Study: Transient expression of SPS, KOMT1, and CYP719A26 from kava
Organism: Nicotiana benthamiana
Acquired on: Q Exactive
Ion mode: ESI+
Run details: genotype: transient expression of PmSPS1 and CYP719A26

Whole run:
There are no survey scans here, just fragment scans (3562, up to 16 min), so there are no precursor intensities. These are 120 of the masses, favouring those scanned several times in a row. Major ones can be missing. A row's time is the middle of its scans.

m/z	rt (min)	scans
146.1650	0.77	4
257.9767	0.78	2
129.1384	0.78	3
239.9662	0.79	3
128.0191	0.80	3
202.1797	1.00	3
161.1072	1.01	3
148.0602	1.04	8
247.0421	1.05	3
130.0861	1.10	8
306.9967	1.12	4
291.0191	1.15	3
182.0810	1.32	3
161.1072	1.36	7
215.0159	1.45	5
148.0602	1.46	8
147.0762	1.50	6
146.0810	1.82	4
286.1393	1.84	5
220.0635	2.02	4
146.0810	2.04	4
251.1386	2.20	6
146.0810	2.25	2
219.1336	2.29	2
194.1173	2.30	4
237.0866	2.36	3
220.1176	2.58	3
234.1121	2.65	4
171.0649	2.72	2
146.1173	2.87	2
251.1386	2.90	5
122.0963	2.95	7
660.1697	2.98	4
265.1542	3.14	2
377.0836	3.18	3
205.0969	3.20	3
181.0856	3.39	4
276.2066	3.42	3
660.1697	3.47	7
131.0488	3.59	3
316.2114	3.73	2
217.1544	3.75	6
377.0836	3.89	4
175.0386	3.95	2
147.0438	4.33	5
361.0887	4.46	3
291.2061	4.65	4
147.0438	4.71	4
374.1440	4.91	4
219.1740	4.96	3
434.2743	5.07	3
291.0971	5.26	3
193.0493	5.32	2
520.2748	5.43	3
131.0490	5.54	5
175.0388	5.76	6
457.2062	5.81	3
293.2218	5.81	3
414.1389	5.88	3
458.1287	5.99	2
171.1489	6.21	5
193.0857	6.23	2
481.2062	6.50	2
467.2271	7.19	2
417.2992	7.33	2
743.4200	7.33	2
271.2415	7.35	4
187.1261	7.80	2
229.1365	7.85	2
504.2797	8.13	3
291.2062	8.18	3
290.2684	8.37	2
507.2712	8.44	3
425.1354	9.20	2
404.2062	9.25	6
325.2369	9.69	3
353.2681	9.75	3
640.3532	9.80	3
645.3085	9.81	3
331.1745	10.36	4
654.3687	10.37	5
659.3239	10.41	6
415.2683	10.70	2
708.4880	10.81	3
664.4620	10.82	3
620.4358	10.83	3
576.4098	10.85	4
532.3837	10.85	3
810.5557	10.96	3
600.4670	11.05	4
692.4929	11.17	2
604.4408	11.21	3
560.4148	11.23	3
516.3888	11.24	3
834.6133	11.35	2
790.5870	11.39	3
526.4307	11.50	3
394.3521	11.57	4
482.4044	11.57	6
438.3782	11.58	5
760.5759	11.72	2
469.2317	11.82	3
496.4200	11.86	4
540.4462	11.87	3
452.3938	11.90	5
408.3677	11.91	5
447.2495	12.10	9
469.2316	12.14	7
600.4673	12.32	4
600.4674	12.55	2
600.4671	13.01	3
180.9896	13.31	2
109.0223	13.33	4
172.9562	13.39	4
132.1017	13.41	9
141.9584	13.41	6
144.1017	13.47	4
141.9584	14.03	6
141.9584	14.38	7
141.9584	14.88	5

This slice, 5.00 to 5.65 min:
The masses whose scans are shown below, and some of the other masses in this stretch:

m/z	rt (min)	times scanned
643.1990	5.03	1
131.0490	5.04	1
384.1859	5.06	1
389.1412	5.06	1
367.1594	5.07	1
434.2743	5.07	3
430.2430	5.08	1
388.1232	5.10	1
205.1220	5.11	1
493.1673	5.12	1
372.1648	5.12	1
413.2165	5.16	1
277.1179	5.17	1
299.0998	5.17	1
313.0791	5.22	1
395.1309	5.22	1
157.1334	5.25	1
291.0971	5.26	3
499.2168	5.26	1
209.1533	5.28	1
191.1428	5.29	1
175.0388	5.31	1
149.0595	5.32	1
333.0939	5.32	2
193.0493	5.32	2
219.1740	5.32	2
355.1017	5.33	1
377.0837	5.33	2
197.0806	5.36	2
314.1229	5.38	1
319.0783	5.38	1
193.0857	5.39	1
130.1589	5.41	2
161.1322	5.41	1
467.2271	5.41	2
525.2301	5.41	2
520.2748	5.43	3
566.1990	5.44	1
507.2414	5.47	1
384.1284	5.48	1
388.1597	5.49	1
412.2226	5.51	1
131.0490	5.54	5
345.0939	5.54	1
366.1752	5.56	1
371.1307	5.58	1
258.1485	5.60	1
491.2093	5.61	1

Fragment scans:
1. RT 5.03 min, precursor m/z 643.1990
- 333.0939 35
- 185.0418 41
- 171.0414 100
Ion formula C30H36NaO14+; adduct and structure open.
Annotated peaks: 333.0939: C15H18NaO7+ | 185.0418: C6H10NaO5+ | 171.0414: C9H8NaO2+

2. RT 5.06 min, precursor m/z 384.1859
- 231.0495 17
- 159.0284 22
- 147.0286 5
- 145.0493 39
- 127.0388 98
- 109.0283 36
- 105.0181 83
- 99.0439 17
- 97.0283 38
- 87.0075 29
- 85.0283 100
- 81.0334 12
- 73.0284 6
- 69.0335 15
C15H30NO10+; most likely C15H26O10 as [M+NH4]+. No structure assigned.
Chance of each structure for C15H26O10 [M+NH4]+: CCCCOCCOC1OC(COC(=O)CC(=O)O)C(O)C(O)C1O (in silico), p=19% | something else, p=81%
Annotated peaks: 159.0284: C6H7O5+ | 147.0286: C5H7O5+ | 145.0493: C6H9O4+ | 127.0388: C6H7O3+ | 109.0283: C6H5O2+ | 105.0181: C3H5O4+ | 99.0439: C5H7O2+ | 97.0283: C5H5O2+ | 87.0075: C3H3O3+ | 85.0283: C4H5O2+ | 81.0334: C5H5O+ | 73.0284: C3H5O2+ | 69.0335: C4H5O+

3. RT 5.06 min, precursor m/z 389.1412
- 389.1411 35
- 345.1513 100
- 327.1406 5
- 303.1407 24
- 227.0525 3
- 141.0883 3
Elutes with scan 2, and the two masses fit one molecule, C15H26O10, as [M+NH4]+ there and [M+Na]+ here. The ion is then C15H26NaO10+.
Annotated peaks: 389.1411: C15H26NaO10+ (precursor) | 345.1513: C14H26NaO8+ (CO2 lost) | 327.1406: C14H24NaO7+ (CH2O3 lost) | 303.1407: C12H24NaO7+ (C3H2O3 lost)

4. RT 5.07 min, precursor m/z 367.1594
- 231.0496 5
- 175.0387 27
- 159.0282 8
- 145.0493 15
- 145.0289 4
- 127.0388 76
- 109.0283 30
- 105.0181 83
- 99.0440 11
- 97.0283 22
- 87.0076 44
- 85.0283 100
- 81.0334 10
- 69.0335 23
Elutes with scan 2, and together they fit one molecule, C15H26O10, as [M+NH4]+ there and [M+H]+ here. The ion is then C15H27O10+.
Chance of each structure for C15H26O10 [M+H]+: CCCCOCCOC1OC(COC(=O)CC(=O)O)C(O)C(O)C1O (in silico), p=15% | something else, p=85%
Annotated peaks: 175.0387: C10H7O3+ | 159.0282: C6H7O5+ | 145.0493: C6H9O4+ | 145.0289: C9H5O2+ | 127.0388: C6H7O3+ | 109.0283: C6H5O2+ | 105.0181: C3H5O4+ | 99.0440: C5H7O2+ | 97.0283: C5H5O2+ | 87.0076: C3H3O3+ | 85.0283: C4H5O2+ | 81.0334: C5H5O+ | 69.0335: C4H5O+

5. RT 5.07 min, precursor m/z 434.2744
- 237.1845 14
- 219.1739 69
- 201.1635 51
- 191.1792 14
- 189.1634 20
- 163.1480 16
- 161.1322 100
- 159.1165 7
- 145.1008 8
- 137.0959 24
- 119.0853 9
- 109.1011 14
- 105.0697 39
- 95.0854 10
C21H40NO8+; most likely C21H36O8 as [M+NH4]+. No structure assigned. Class: Prenol lipids.
Annotated peaks: 237.1845: C15H25O2+ | 219.1739: C15H23O+ | 201.1635: C15H21+ | 191.1792: C14H23+ | 189.1634: C14H21+ | 163.1480: C12H19+ | 161.1322: C12H17+ | 159.1165: C12H15+ | 145.1008: C11H13+ | 137.0959: C9H13O+ | 119.0853: C9H11+ | 109.1011: C8H13+ | 105.0697: C8H9+ | 95.0854: C7H11+

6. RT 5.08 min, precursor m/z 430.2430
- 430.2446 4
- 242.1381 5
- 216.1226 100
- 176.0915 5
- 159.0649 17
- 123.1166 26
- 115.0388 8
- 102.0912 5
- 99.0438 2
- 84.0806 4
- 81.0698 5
Ion formula C21H36NO8+; adduct and structure open.
Annotated peaks: 430.2446: C21H36NO8+ (precursor) | 242.1381: C12H20NO4+ | 216.1226: C10H18NO4+ | 176.0915: C7H14NO4+ | 159.0649: C7H11O4+ | 123.1166: C9H15+ | 115.0388: C5H7O3+ | 102.0912: C5H12NO+ | 84.0806: C5H10N+ | 81.0698: C6H9+

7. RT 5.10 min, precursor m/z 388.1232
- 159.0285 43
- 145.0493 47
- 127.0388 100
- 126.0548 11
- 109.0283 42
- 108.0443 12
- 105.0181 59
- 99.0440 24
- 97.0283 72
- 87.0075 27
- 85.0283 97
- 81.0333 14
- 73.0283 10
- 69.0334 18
C16H22NO10+; most likely C16H18O10 as [M+NH4]+. No structure assigned.
Chance of each structure for C16H18O10 [M+NH4]+: O=C(O)CC(=O)OCC1OC(OC(=O)c2ccccc2)C(O)C(O)C1O (in silico), p=15% | O=Cc1ccccc1OC1OC(COC(=O)CC(=O)O)C(O)C(O)C1O (in silico), p=3% | something else, p=82%
Annotated peaks: 159.0285: C6H7O5+ | 145.0493: C6H9O4+ | 127.0388: C6H7O3+ | 109.0283: C6H5O2+ | 105.0181: C3H5O4+ | 99.0440: C5H7O2+ | 97.0283: C5H5O2+ | 87.0075: C3H3O3+ | 85.0283: C4H5O2+ | 81.0333: C5H5O+ | 73.0283: C3H5O2+ | 69.0334: C4H5O+

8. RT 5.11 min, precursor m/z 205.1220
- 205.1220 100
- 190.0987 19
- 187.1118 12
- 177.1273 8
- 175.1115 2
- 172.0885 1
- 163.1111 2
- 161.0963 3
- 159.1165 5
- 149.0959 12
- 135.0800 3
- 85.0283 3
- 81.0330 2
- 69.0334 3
Ion formula C13H17O2+; adduct and structure open.
Annotated peaks: 205.1220: C13H17O2+ (precursor) | 190.0987: C12H14O2+• | 187.1118: C13H15O+ (H2O lost) | 177.1273: C12H17O+ (CO lost) | 175.1115: C12H15O+ (CH2O lost) | 163.1111: C11H15O+ (C2H2O lost) | 161.0963: C11H13O+ (C2H4O lost) | 159.1165: C12H15+ (CH2O2 lost) | 149.0959: C10H13O+ (C3H4O lost) | 135.0800: C9H11O+ (C4H6O lost) | 85.0283: C4H5O2+ | 81.0330: C5H5O+ | 69.0334: C4H5O+

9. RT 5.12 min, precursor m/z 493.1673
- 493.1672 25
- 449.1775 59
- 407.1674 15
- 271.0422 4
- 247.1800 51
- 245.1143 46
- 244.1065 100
C22H30NaO11+; most likely C22H30O11 as [M+Na]+. No structure assigned.
Annotated peaks: 493.1672: C22H30NaO11+ (precursor) | 449.1775: C21H30NaO9+ (CO2 lost) | 407.1674: C19H28NaO8+ (C3H2O3 lost) | 245.1143: C13H18NaO3+ | 244.1065: C13H17NaO3+•

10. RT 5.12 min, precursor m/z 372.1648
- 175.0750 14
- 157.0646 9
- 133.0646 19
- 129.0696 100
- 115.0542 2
C17H26NO8+; most likely C17H22O8 as [M+NH4]+. No structure assigned.
Chance of each structure for C17H22O8 [M+NH4]+: O=C(O)CC(C=Cc1ccccc1)OC1OC(CO)C(O)C(O)C1O (in silico), p=13% | something else, p=87%
Annotated peaks: 175.0750: C11H11O2+ | 157.0646: C11H9O+ | 133.0646: C9H9O+ | 129.0696: C10H9+

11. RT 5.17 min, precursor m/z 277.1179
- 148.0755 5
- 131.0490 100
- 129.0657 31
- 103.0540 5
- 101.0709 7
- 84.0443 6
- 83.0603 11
C14H17N2O4+; most likely C14H16N2O4 as [M+H]+. No structure assigned.
Chance of each structure for C14H16N2O4 [M+H]+: NC(=O)CCC(NC(=O)C=Cc1ccccc1)C(=O)O (in silico), p=20% | something else, p=80%
Annotated peaks: 148.0755: C9H10NO+ | 131.0490: C9H7O+ | 129.0657: C5H9N2O2+ | 103.0540: C8H7+ | 101.0709: C4H9N2O+ | 84.0443: C4H6NO+ | 83.0603: C4H7N2+

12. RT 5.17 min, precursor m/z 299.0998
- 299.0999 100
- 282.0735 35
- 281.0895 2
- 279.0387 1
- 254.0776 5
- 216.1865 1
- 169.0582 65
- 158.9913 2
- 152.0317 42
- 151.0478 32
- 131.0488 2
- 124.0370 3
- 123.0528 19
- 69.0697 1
Appears at about the same time as scan 11, and the two masses fit one molecule, C14H16N2O4, as [M+H]+ there and [M+Na]+ here. So this ion is probably C14H16N2NaO4+.
Annotated peaks: 299.0999: C14H16N2NaO4+ (precursor) | 282.0735: C14H13NNaO4+ (NH3 lost) | 281.0895: C14H14N2NaO3+ (H2O lost) | 254.0776: C13H13NNaO3+ (CH3NO lost) | 169.0582: C5H10N2NaO3+ | 152.0317: C5H7NNaO3+ | 151.0478: C5H8N2NaO2+ | 124.0370: C4H7NNaO2+

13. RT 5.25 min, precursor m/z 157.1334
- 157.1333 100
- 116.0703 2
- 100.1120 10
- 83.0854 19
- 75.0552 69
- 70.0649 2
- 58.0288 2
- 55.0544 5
Tentatively 1-cyclohexyl-3-methylurea, CNC(=O)NC1CCCCC1 (C8H16N2O, [M+H]+).
Chance of each structure for C8H16N2O [M+H]+: 1-cyclohexyl-3-methylurea, CNC(=O)NC1CCCCC1, p=61% | something else, p=39%
Annotated peaks: 157.1333: C8H17N2O+ (precursor) | 100.1120: C6H14N+ (C2H3NO lost) | 83.0854: C6H11+ (C2H6N2O lost) | 75.0552: C2H7N2O+ (C6H10 lost) | 55.0544: C4H7+

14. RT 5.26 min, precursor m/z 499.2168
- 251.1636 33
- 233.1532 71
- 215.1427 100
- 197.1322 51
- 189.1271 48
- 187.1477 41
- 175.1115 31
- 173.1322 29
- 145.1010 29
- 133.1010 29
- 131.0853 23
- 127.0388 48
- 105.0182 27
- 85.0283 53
Ion formula C24H35O11+; adduct and structure open.
Annotated peaks: 251.1636: C15H23O3+ | 233.1532: C15H21O2+ | 215.1427: C15H19O+ | 197.1322: C15H17+ | 189.1271: C13H17O+ | 187.1477: C14H19+ | 175.1115: C12H15O+ | 173.1322: C13H17+ | 145.1010: C11H13+ | 133.1010: C10H13+ | 131.0853: C10H11+ | 127.0388: C6H7O3+ | 105.0182: C3H5O4+ | 85.0283: C4H5O2+

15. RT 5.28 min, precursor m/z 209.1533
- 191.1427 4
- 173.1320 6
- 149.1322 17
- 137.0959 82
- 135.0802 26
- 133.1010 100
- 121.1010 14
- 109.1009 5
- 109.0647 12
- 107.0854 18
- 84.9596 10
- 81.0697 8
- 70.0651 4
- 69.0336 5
Ion formula C13H21O2+; adduct and structure open.
Annotated peaks: 173.1320: C13H17+ (2 H2O lost) | 149.1322: C11H17+ (C2H4O2 lost) | 137.0959: C9H13O+ (C4H8O lost) | 135.0802: C9H11O+ (C4H10O lost) | 133.1010: C10H13+ (C3H8O2 lost) | 121.1010: C9H13+ (C4H8O2 lost) | 109.1009: C8H13+ | 109.0647: C7H9O+ | 107.0854: C8H11+ | 81.0697: C6H9+ | 69.0336: C4H5O+

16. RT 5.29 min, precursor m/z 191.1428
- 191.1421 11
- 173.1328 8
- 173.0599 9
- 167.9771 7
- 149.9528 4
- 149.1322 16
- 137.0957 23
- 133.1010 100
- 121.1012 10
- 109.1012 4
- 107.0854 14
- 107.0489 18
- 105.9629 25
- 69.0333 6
Ion formula C13H19O+; adduct and structure open.
Annotated peaks: 191.1421: C13H19O+ (precursor) | 173.1328: C13H17+ (H2O lost) | 149.1322: C11H17+ (C2H2O lost) | 137.0957: C9H13O+ (C4H6 lost) | 133.1010: C10H13+ (C3H6O lost) | 121.1012: C9H13+ (C4H6O lost) | 107.0854: C8H11+ (C5H8O lost) | 107.0489: C7H7O+ (C6H12 lost) | 69.0333: C4H5O+

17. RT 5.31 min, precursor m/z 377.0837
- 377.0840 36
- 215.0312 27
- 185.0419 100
C16H18NaO9+; most likely C16H18O9 as [M+Na]+. No structure assigned.
Chance of each structure for C16H18O9 [M+Na]+: Scopolin, COc1cc2ccc(=O)oc2cc1OC1OC(CO)C(O)C(O)C1O, p=22% | COc1cc(=O)c2c(OC3OC(CO)C(O)C(O)C3O)cccc2o1, p=5% | something else, p=73%
Annotated peaks: 377.0840: C16H18NaO9+ (precursor) | 215.0312: C10H8NaO4+ | 185.0419: C6H10NaO5+

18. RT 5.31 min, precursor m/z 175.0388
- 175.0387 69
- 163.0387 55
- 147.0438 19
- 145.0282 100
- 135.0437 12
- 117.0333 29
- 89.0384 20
Ion formula C10H7O3+; adduct and structure open. Class: Cinnamic acids and derivatives.
Annotated peaks: 175.0387: C10H7O3+ (precursor) | 147.0438: C9H7O2+ (CO lost) | 145.0282: C9H5O2+ (CH2O lost) | 117.0333: C8H5O+ (C2H2O2 lost) | 89.0384: C7H5+ (C3H2O3 lost)

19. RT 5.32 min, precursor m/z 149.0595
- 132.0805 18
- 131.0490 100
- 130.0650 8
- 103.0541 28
Ion formula C9H9O2+; adduct and structure open. May be an in-source fragment.
Annotated peaks: 131.0490: C9H7O+ (H2O lost) | 103.0541: C8H7+ (CH2O2 lost)

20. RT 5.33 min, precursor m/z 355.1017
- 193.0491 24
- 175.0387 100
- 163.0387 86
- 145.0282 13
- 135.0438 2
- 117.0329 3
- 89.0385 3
Elutes with scan 17, and together they fit one molecule, C16H18O9, as [M+Na]+ there and [M+H]+ here. So this ion is probably C16H19O9+.
Annotated peaks: 193.0491: C10H9O4+ | 175.0387: C10H7O3+ | 163.0387: C9H7O3+ | 145.0282: C9H5O2+

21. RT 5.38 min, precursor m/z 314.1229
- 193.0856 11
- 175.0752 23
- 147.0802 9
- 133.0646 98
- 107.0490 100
Ion formula C14H20NO7+; adduct and structure open.
Annotated peaks: 193.0856: C11H13O3+ | 175.0752: C11H11O2+ | 147.0802: C10H11O+ | 133.0646: C9H9O+ | 107.0490: C7H7O+

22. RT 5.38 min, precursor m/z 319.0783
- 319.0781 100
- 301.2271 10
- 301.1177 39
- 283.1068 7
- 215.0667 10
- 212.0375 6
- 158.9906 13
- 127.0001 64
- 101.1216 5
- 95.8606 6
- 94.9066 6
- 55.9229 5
C14H16NaO7+; most likely C14H16O7 as [M+Na]+. No structure assigned. This ion alone may not settle the call.
Annotated peaks: 319.0781: C14H16NaO7+ (precursor) | 215.0667: C11H12NaO3+ | 158.9906: C3H4NaO6+ | 127.0001: C3H4NaO4+

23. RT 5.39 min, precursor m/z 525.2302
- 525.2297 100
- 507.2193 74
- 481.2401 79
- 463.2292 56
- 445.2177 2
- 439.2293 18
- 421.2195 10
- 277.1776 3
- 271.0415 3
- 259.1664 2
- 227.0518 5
C24H38NaO11+; most likely C24H38O11 as [M+Na]+. No structure assigned.
Annotated peaks: 525.2297: C24H38NaO11+ (precursor) | 507.2193: C24H36NaO10+ (H2O lost) | 481.2401: C23H38NaO9+ (CO2 lost) | 463.2292: C23H36NaO8+ (CH2O3 lost) | 439.2293: C21H36NaO8+ (C3H2O3 lost) | 421.2195: C21H34NaO7+ | 227.0518: C8H12NaO6+

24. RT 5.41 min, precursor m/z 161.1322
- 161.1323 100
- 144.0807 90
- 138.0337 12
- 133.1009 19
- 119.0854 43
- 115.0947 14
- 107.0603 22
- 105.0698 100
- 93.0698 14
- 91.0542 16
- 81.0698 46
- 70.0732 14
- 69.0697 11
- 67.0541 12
Ion formula C12H17+; adduct and structure open.
Annotated peaks: 161.1323: C12H17+ (precursor) | 133.1009: C10H13+ (C2H4 lost) | 119.0854: C9H11+ (C3H6 lost) | 105.0698: C8H9+ (C4H8 lost) | 93.0698: C7H9+ (C5H8 lost) | 91.0542: C7H7+ (C5H10 lost) | 81.0698: C6H9+ (C6H8 lost) | 69.0697: C5H9+ (C7H8 lost) | 67.0541: C5H7+ (C7H10 lost)

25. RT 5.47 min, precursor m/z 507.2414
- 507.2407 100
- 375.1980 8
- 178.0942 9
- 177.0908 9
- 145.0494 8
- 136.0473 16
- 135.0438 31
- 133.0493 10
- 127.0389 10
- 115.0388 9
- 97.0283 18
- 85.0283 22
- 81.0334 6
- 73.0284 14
Fragments with one fitting formula: 145.0494 C6H9O4+, 133.0493 C5H9O4+, 127.0389 C6H7O3+, 115.0388 C5H7O3+, 97.0283 C5H5O2+, 85.0283 C4H5O2+, 81.0334 C5H5O+, 73.0284 C3H5O2+.

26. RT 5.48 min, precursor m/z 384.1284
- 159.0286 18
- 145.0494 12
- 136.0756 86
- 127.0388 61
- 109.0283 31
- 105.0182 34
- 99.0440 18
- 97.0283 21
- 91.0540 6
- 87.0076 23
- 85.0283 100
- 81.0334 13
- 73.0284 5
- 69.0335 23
Ion formula C17H22NO9+; adduct and structure open.
Annotated peaks: 159.0286: C6H7O5+ | 145.0494: C6H9O4+ | 136.0756: C8H10NO+ | 127.0388: C6H7O3+ | 109.0283: C6H5O2+ | 105.0182: C3H5O4+ | 99.0440: C5H7O2+ | 97.0283: C5H5O2+ | 91.0540: C7H7+ | 87.0076: C3H3O3+ | 85.0283: C4H5O2+ | 81.0334: C5H5O+ | 73.0284: C3H5O2+ | 69.0335: C4H5O+

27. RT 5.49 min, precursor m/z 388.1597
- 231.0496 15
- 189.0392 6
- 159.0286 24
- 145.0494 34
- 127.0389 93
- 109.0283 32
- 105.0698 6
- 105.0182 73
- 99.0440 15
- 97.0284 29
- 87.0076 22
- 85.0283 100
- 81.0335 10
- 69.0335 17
C17H26NO9+; most likely C17H22O9 as [M+NH4]+. No structure assigned.
Chance of each structure for C17H22O9 [M+NH4]+: O=C(O)CC(=O)OCC1OC(OCCc2ccccc2)C(O)C(O)C1O (in silico), p=15% | something else, p=85%
Annotated peaks: 231.0496: C9H11O7+ | 189.0392: C7H9O6+ | 159.0286: C6H7O5+ | 145.0494: C6H9O4+ | 127.0389: C6H7O3+ | 109.0283: C6H5O2+ | 105.0698: C8H9+ | 105.0182: C3H5O4+ | 99.0440: C5H7O2+ | 97.0284: C5H5O2+ | 87.0076: C3H3O3+ | 85.0283: C4H5O2+ | 81.0335: C5H5O+ | 69.0335: C4H5O+

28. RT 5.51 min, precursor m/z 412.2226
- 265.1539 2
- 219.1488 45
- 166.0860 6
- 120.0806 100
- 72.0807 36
C23H30N3O4+; most likely C23H29N3O4 as [M+H]+. No structure assigned.
Annotated peaks: 219.1488: C13H19N2O+ | 166.0860: C9H12NO2+ | 120.0806: C8H10N+ | 72.0807: C4H10N+

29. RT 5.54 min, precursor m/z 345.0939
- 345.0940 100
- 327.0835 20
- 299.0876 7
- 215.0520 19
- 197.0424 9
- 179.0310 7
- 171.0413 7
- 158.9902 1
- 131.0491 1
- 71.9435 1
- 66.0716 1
C16H18NaO7+; most likely C16H18O7 as [M+Na]+. No structure assigned.
Chance of each structure for C16H18O7 [M+Na]+: 5-O-Cinnamoylquinic acid, O=C(C=Cc1ccccc1)OC1CC(O)(C(=O)O)CC(O)C1O (in silico), p=18% | 4-O-Cinnamoylquinic acid, O=C(C=Cc1ccccc1)OC1C(O)CC(O)(C(=O)O)CC1O, p=12% | something else, p=70%
Annotated peaks: 345.0940: C16H18NaO7+ (precursor) | 327.0835: C16H16NaO6+ (H2O lost) | 215.0520: C7H12NaO6+ | 197.0424: C7H10NaO5+ | 179.0310: C7H8NaO4+ | 171.0413: C9H8NaO2+ | 158.9902: C3H4NaO6+ | 131.0491: C9H7O+

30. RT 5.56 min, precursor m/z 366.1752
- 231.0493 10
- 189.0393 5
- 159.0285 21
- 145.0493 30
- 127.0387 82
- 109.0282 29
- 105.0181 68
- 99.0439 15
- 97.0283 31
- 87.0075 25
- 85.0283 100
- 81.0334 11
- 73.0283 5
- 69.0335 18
C15H28NO9+; most likely C15H24O9 as [M+NH4]+. No structure assigned.
Chance of each structure for C15H24O9 [M+NH4]+: CCC=CCCOC1OC(COC(=O)CC(=O)O)C(O)C(O)C1O, p=43% | something else, p=57%
Annotated peaks: 189.0393: C7H9O6+ | 159.0285: C6H7O5+ | 145.0493: C6H9O4+ | 127.0387: C6H7O3+ | 109.0282: C6H5O2+ | 105.0181: C3H5O4+ | 99.0439: C5H7O2+ | 97.0283: C5H5O2+ | 87.0075: C3H3O3+ | 85.0283: C4H5O2+ | 81.0334: C5H5O+ | 73.0283: C3H5O2+ | 69.0335: C4H5O+

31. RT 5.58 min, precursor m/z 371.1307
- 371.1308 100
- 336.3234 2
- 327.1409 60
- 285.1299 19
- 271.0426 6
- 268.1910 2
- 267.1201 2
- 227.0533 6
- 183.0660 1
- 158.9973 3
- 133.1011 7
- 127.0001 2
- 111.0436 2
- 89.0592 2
Elutes with scan 30, and together they fit one molecule, C15H24O9, as [M+NH4]+ there and [M+Na]+ here. So this ion is probably C15H24NaO9+.
Chance of each structure for C15H24O9 [M+Na]+: CCC=CCCOC1OC(COC(=O)CC(=O)O)C(O)C(O)C1O, p=45% | something else, p=55%
Annotated peaks: 371.1308: C15H24NaO9+ (precursor) | 327.1409: C14H24NaO7+ (CO2 lost) | 285.1299: C12H22NaO6+ (C3H2O3 lost) | 271.0426: C9H12NaO8+ | 227.0533: C8H12NaO6+ | 133.1011: C10H13+

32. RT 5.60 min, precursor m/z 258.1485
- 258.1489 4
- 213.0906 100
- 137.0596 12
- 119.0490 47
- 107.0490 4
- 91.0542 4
Ion formula C16H20NO2+; adduct and structure open.
Annotated peaks: 258.1489: C16H20NO2+ (precursor) | 213.0906: C14H13O2+ (C2H7N lost) | 137.0596: C8H9O2+ | 119.0490: C8H7O+ | 107.0490: C7H7O+

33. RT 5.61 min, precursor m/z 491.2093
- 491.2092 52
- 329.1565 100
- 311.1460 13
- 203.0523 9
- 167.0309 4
C20H36NaO12+; most likely C20H36O12 as [M+Na]+. No structure assigned.
Annotated peaks: 491.2092: C20H36NaO12+ (precursor) | 329.1565: C14H26NaO7+ | 311.1460: C14H24NaO6+ | 203.0523: C6H12NaO6+

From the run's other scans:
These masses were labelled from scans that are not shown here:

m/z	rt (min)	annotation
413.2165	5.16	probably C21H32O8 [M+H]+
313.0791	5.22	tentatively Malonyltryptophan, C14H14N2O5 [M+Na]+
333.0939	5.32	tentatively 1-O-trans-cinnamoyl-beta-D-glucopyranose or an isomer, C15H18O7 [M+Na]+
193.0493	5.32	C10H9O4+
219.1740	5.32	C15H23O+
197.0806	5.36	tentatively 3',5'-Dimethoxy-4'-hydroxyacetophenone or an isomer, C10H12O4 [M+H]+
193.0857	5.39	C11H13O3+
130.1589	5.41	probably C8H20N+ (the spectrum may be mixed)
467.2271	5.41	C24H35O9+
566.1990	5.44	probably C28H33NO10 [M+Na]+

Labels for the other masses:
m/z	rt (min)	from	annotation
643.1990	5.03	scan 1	C30H36NaO14+
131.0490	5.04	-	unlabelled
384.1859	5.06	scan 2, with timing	probably [M+NH4]+ of the molecule that gives 367.1594 (C15H26O10)
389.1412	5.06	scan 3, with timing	probably [M+Na]+ of the molecule that gives 367.1594 (C15H26O10)
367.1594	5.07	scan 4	probably C15H26O10 [M+H]+
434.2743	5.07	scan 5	probably C21H36O8 [M+NH4]+
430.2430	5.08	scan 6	C21H36NO8+
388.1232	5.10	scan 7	probably C16H18O10 [M+NH4]+
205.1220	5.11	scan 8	C13H17O2+
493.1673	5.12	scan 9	probably C22H30O11 [M+Na]+
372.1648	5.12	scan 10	probably C17H22O8 [M+NH4]+
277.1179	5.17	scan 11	probably C14H16N2O4 [M+H]+
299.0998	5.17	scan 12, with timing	probably [M+Na]+ of the molecule that gives 277.1179 (C14H16N2O4)
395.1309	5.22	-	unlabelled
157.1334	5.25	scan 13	tentatively 1-cyclohexyl-3-methylurea, C8H16N2O [M+H]+, usually a lab contaminant
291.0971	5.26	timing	probably [M+H]+ of the molecule that gives 313.0791 (tentatively Malonyltryptophan)
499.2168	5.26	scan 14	C24H35O11+
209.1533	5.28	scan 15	C13H21O2+
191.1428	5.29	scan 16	C13H19O+
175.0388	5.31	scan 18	C10H7O3+
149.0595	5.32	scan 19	C9H9O2+
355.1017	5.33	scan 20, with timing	probably [M+H]+ of the molecule that gives 377.0837 (C16H18O9)
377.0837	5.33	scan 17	probably C16H18O9 [M+Na]+
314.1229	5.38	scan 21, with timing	probably [M+NH4]+ of the molecule that gives 319.0783 (C14H16O7)
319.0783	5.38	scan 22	probably C14H16O7 [M+Na]+
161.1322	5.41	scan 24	C12H17+
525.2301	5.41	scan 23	probably C24H38O11 [M+Na]+
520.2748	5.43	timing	probably [M+NH4]+ of the molecule that gives 525.2301 (C24H38O11)
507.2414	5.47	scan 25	unlabelled
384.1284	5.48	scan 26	C17H22NO9+
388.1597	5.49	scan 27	probably C17H22O9 [M+NH4]+
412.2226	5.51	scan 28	probably C23H29N3O4 [M+H]+
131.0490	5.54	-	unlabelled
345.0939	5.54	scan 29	probably C16H18O7 [M+Na]+
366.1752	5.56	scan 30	probably C15H24O9 [M+NH4]+
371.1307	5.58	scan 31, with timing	probably [M+Na]+ of the molecule that gives 366.1752 (C15H24O9)
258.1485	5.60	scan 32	C16H20NO2+
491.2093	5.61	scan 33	probably C20H36O12 [M+Na]+

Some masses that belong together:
- At 5.07 min, 3 masses probably come from one molecule, C15H26O10: 367.1594 [M+H]+, 389.1412 [M+Na]+ and 384.1859 [M+NH4]+.
- At 5.17 min, 2 masses probably come from one molecule, C14H16N2O4: 277.1179 [M+H]+ and 299.0998 [M+Na]+.
- At 5.22 min, 2 masses probably come from one molecule, tentatively Malonyltryptophan (C14H14N2O5): 313.0791 [M+Na]+ and 291.0971 [M+H]+.
- At 5.33 min, 2 masses probably come from one molecule, C16H18O9: 377.0837 [M+Na]+ and 355.1017 [M+H]+.
- At 5.38 min, 2 masses probably come from one molecule, C14H16O7: 319.0783 [M+Na]+ and 314.1229 [M+NH4]+.
- At 5.41 min, 2 masses probably come from one molecule, C24H38O11: 525.2301 [M+Na]+ and 520.2748 [M+NH4]+.
- At 5.56 min, 2 masses probably come from one molecule, C15H24O9: 366.1752 [M+NH4]+ and 371.1307 [M+Na]+.